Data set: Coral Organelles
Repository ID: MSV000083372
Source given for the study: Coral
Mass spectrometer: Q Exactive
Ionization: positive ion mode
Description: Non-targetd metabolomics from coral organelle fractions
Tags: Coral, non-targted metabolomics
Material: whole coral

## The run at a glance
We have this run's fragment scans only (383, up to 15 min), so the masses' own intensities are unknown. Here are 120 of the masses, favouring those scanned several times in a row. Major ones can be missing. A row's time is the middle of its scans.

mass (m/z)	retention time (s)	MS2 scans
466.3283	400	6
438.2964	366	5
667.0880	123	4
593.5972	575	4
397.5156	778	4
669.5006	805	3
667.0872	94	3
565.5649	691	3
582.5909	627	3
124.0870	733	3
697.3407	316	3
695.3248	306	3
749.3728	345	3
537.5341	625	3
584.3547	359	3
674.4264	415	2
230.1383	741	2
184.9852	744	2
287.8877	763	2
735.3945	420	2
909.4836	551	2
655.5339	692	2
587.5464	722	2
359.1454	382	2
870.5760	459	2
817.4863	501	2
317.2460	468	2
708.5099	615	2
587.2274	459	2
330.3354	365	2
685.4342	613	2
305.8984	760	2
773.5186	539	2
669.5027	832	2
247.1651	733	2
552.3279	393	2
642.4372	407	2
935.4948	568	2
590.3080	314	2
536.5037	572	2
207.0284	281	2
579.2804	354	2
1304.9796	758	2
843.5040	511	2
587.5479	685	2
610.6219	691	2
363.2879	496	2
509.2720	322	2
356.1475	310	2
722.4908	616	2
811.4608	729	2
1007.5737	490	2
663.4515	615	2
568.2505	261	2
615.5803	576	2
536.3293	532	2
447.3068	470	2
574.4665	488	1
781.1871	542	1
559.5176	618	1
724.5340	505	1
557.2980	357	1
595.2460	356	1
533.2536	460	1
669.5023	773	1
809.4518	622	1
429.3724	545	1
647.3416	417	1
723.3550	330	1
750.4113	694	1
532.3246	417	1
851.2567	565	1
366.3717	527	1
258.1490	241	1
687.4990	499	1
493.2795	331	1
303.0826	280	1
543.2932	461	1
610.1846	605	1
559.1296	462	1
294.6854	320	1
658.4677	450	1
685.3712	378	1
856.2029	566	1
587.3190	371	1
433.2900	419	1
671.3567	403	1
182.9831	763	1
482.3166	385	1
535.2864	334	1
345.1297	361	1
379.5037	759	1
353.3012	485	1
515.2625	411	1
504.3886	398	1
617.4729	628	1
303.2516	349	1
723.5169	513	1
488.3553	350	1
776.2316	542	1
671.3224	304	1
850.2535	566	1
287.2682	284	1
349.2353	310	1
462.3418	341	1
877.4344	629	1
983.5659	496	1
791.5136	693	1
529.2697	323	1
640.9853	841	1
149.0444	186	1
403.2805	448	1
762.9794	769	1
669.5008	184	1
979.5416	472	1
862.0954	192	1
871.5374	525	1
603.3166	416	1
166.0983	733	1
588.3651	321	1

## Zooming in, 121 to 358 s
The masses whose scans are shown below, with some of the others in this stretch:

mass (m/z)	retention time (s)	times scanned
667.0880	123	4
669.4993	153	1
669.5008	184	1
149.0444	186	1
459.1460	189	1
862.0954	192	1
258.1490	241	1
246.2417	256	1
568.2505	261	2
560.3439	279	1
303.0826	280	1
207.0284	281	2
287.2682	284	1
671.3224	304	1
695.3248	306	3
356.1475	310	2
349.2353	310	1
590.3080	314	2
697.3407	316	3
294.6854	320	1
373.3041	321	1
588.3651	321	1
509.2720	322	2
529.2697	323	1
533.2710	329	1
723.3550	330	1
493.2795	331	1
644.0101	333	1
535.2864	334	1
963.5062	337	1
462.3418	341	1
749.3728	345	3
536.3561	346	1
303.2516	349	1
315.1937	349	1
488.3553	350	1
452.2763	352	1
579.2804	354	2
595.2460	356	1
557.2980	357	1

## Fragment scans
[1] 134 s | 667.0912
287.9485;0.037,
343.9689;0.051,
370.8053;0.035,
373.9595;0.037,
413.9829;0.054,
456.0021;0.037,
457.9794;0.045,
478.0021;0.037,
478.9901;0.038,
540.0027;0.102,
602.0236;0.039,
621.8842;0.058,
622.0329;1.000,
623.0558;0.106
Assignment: Neutral losses: C2H7N to 622.0329. Formula: undetermined. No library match.

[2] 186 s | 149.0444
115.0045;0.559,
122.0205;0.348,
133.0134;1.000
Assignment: Ion C5H9O5+, likely [M+H]+ of C5H8O5; structure open.
Candidates for C5H8O5 [M+H]+, with the chance of each:
- Ribono-1,4-lactone, O=C1OC(CO)C(O)C1O (0.30)
- other (0.70)
Peak formulas, by exact mass:
- 133.0134 C4H5O5+

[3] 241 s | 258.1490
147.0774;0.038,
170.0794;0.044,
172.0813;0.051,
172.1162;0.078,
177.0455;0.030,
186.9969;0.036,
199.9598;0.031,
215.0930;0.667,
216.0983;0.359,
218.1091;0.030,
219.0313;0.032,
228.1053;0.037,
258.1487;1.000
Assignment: Tentative composition C16H20NO2+. This scan alone may not settle the call.

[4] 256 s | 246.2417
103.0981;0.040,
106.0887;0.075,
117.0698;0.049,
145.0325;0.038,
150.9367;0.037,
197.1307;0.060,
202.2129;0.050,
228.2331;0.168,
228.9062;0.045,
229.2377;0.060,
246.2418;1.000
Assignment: Ion formula C14H32NO2+; adduct and structure open. This scan alone may not settle the call.

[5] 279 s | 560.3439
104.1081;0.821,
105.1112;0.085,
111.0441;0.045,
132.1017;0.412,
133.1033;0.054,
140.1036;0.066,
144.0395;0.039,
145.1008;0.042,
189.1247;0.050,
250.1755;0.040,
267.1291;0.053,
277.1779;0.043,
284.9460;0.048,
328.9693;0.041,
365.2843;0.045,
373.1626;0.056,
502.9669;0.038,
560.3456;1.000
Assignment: By mass alone: 145.1008 C11H13+, 132.1017 C6H14NO2+, 111.0441 C6H7O2+. Formula: undetermined. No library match.

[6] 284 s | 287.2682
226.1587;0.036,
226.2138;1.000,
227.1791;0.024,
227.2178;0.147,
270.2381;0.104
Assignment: Tentative composition C16H35N2O2+. This scan alone may not settle the call. Some main peaks are unassigned, so the spectrum may be mixed.

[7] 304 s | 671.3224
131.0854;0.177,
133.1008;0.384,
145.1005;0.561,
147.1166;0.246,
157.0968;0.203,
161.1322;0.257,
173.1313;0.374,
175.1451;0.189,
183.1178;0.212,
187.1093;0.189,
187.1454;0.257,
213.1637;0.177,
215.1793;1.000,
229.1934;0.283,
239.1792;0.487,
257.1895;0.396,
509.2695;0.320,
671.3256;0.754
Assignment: Tentative composition C31H52NaO14+. This scan alone may not settle the call.
Peak formulas, by exact mass:
- 671.3256 C31H52NaO14+ precursor
- 257.1895 C18H25O+
- 239.1792 C18H23+
- 215.1793 C16H23+
- 213.1637 C16H21+
- 187.1093 C11H16NaO+
- 183.1178 C14H15+
- 161.1322 C12H17+
- 147.1166 C11H15+
- 145.1005 C11H13+
- 133.1008 C10H13+
- 131.0854 C10H11+

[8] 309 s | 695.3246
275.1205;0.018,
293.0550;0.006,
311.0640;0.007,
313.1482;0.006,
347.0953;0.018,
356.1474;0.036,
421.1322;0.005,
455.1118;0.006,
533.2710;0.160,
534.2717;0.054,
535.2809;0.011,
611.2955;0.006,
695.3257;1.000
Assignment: Tentative composition C33H52NaO14+.
Peak formulas, by exact mass:
- 695.3257 C33H52NaO14+ precursor
- 533.2710 C27H42NaO9+
- 356.1474 C17H24O8+•
- 347.0953 C12H20NaO10+

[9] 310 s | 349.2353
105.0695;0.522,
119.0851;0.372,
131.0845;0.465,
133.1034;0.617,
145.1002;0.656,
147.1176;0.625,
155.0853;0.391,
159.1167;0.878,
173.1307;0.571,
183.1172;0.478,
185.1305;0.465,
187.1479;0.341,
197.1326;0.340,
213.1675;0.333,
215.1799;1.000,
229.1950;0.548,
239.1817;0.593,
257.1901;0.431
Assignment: By mass alone: 159.1167 C12H15+, 147.1176 C11H15+, 119.0851 C9H11+, 105.0695 C8H9+. Formula: undetermined. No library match.

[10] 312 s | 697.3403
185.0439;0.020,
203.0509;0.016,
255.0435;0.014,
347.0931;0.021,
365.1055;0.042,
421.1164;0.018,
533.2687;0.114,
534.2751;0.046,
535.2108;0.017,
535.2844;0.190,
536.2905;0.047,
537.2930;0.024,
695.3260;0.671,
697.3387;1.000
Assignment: Tentative composition C33H54NaO14+. This scan alone may not settle the call.

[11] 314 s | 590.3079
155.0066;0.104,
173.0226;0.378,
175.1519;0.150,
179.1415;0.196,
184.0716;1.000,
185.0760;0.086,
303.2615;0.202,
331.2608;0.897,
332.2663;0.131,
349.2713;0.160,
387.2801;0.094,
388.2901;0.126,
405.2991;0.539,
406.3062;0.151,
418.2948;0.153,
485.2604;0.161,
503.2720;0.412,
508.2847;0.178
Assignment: Ion C28H49NO10P+, likely [M+H]+ of C28H48NO10P; structure open.

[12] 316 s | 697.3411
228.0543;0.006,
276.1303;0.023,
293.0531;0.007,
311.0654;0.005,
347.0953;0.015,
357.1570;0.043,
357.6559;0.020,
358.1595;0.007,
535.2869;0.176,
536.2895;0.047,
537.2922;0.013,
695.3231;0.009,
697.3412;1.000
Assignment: Ion C33H54NaO14+, likely [M+Na]+ of C33H54O14; structure open.
Peak formulas, by exact mass:
- 697.3412 C33H54NaO14+ precursor
- 535.2869 C27H44NaO9+
- 347.0953 C12H20NaO10+

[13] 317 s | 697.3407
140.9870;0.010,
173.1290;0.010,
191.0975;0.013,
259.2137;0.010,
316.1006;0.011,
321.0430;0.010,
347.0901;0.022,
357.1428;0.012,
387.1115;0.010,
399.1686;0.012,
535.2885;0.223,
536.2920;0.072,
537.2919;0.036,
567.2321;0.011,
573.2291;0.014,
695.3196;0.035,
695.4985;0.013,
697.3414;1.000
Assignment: Ion C33H54NaO14+, likely [M+Na]+ of C33H54O14; structure open. This scan alone may not settle the call.
Peak formulas, by exact mass:
- 697.3414 C33H54NaO14+ precursor
- 535.2885 C27H44NaO9+
- 387.1115 C11H24NaO13+
- 321.0430 C9H14NaO11+

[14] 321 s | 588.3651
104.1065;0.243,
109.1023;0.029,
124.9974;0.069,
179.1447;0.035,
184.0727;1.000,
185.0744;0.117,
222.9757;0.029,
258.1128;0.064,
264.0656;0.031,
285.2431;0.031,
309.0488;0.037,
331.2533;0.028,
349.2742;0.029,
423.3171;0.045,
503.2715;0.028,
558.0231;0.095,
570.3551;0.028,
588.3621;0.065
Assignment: Probably PC 22:3, C30H54NO8P, as [M+H]+.
Peak formulas, by exact mass:
- 588.3621 C30H55NO8P+ precursor
- 258.1128 C15H16NO3+
- 184.0727 C5H15NO4P+
- 104.1065 C5H14NO+

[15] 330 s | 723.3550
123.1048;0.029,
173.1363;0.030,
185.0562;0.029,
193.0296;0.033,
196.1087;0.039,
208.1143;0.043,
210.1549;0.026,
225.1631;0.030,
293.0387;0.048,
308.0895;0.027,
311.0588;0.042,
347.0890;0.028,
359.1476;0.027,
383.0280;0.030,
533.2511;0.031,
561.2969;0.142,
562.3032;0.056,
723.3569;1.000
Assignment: Tentative composition C35H56NaO14+. This scan alone may not settle the call.

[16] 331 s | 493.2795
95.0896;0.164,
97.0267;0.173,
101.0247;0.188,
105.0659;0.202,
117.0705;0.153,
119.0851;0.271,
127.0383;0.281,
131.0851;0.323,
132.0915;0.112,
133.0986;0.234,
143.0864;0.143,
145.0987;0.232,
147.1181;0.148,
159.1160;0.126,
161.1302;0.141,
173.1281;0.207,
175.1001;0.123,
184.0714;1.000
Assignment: By mass alone: 131.0851 C10H11+, 119.0851 C9H11+, 117.0705 C9H9+, 105.0659 C3H9N2O2+. Formula: undetermined. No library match.

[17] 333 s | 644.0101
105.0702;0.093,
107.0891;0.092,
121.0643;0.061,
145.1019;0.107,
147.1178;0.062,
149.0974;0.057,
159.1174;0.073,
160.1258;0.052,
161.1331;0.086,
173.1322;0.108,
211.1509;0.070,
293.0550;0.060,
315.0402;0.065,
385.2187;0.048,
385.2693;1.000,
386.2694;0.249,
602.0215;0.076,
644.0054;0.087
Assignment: By mass alone: 173.1322 C13H17+, 161.1331 C12H17+, 159.1174 C12H15+, 145.1019 C11H13+, 105.0702 C8H9+. Formula: undetermined. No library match.

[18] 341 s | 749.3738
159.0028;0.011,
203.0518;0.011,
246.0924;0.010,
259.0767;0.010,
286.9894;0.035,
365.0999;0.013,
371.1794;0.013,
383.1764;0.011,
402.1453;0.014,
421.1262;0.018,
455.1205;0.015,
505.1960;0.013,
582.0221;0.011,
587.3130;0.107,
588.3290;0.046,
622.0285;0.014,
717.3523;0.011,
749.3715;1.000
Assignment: Tentative composition C37H58NaO14+. This scan alone may not settle the call.

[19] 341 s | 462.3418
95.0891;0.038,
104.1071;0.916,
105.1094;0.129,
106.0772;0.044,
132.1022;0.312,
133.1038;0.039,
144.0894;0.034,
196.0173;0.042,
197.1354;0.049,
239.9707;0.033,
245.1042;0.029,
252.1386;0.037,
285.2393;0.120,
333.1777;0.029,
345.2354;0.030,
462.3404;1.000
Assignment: By mass alone: 132.1022 C6H14NO2+, 104.1071 C5H14NO+. Candidate ion formulas, none certain: C24H48NO7+, score 0.19. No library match.

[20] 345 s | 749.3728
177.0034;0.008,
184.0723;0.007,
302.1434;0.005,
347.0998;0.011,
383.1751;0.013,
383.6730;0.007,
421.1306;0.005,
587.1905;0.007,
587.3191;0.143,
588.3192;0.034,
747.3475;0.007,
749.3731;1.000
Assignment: Tentative composition C37H58NaO14+. This scan alone may not settle the call.
Peak formulas, by exact mass:
- 749.3731 C37H58NaO14+ precursor
- 587.3191 C31H48NaO9+
- 177.0034 C5H5O7+

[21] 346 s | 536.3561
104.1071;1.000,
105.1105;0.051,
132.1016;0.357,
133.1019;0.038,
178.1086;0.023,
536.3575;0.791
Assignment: Tentatively LDGCC 20:5, CCC=CCC=CCC=CCC=CCC=CCCCC(=O)OCC(O)COC(OCC[N+](C)(C)C)C(=O)[O-] or a related isomer (C30H49NO7, [M+H]+). This scan alone may not settle the call.
Candidates for C30H49NO7 [M+H]+, with the chance of each:
- LDGCC 20:5, CCC=CCC=CCC=CCC=CCC=CCCCC(=O)OCC(O)COC(OCC[N+](C)(C)C)C(=O)[O-] (0.28)
- other (0.72)
Peak formulas, by exact mass:
- 536.3575 C30H50NO7+ precursor
- 132.1016 C6H14NO2+
- 104.1071 C5H14NO+

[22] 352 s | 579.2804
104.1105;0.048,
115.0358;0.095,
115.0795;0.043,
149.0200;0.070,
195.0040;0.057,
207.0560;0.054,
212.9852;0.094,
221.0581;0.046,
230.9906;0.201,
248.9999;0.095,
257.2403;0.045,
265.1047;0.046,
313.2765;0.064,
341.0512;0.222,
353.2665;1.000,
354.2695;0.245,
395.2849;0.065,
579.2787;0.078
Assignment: Tentatively the lipid SQMG 16:0 (C25H48O11S, [M+Na]+). Another ion of the same compound would help confirm this.
Peak formulas, by exact mass:
- 579.2787 C25H48NaO11S+ precursor
- 353.2665 C19H38NaO4+
- 341.0512 C9H18NaO10S+
- 115.0358 C3H8NaO3+

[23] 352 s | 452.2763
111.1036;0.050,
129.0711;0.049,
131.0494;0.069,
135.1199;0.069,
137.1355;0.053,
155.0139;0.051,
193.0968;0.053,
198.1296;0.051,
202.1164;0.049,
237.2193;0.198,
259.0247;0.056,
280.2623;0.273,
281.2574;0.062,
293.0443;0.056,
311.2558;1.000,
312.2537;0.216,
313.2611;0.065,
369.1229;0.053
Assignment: Ion formula C21H43NO7P+; adduct and structure open. This scan alone may not settle the call.

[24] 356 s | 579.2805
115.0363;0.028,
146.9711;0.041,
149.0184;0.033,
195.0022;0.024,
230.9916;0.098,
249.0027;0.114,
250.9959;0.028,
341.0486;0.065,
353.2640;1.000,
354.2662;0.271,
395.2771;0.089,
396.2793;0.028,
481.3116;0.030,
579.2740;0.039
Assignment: Ion formula C25H48NaO11S+; adduct and structure open. Another ion of the same compound would help confirm this.

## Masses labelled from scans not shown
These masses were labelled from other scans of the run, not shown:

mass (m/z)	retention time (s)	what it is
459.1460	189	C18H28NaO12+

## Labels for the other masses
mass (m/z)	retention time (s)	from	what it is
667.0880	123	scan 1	unknown
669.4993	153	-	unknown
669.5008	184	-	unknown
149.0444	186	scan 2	probably C5H8O5 [M+H]+
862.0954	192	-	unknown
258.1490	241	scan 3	tentatively C16H20NO2+
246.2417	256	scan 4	probably C14H32NO2+
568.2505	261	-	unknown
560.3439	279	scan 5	unknown
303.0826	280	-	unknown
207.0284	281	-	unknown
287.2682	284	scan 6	tentatively C16H35N2O2+ (the spectrum may be mixed)
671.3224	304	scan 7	tentatively C31H52NaO14+
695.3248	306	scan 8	tentatively C33H52NaO14+
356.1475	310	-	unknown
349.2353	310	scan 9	unknown
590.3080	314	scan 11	probably C28H48NO10P [M+H]+
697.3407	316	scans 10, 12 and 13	probably C33H54O14 [M+Na]+
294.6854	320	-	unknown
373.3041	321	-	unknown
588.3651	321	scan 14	likely PC 22:3, C30H54NO8P [M+H]+
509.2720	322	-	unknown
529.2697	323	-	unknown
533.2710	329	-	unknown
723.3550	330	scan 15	tentatively C35H56NaO14+
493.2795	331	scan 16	unknown
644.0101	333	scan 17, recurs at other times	unknown (perhaps background, or a peak's tail)
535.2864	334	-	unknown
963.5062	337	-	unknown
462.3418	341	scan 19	unknown
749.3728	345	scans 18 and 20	tentatively C37H58NaO14+
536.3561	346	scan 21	tentatively LDGCC 20:5 or an isomer, C30H49NO7 [M+H]+
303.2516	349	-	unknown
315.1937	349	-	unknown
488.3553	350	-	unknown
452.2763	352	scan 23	probably C21H43NO7P+
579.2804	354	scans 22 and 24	tentatively SQMG 16:0, C25H48O11S [M+Na]+
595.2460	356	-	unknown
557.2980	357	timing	probably [M+H]+ of the molecule that gives 579.2804 (tentatively SQMG 16:0)

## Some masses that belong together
- At 354 s, 2 masses probably come from one molecule, tentatively SQMG 16:0 (C25H48O11S): 579.2804 [M+Na]+ and 557.2980 [M+H]+.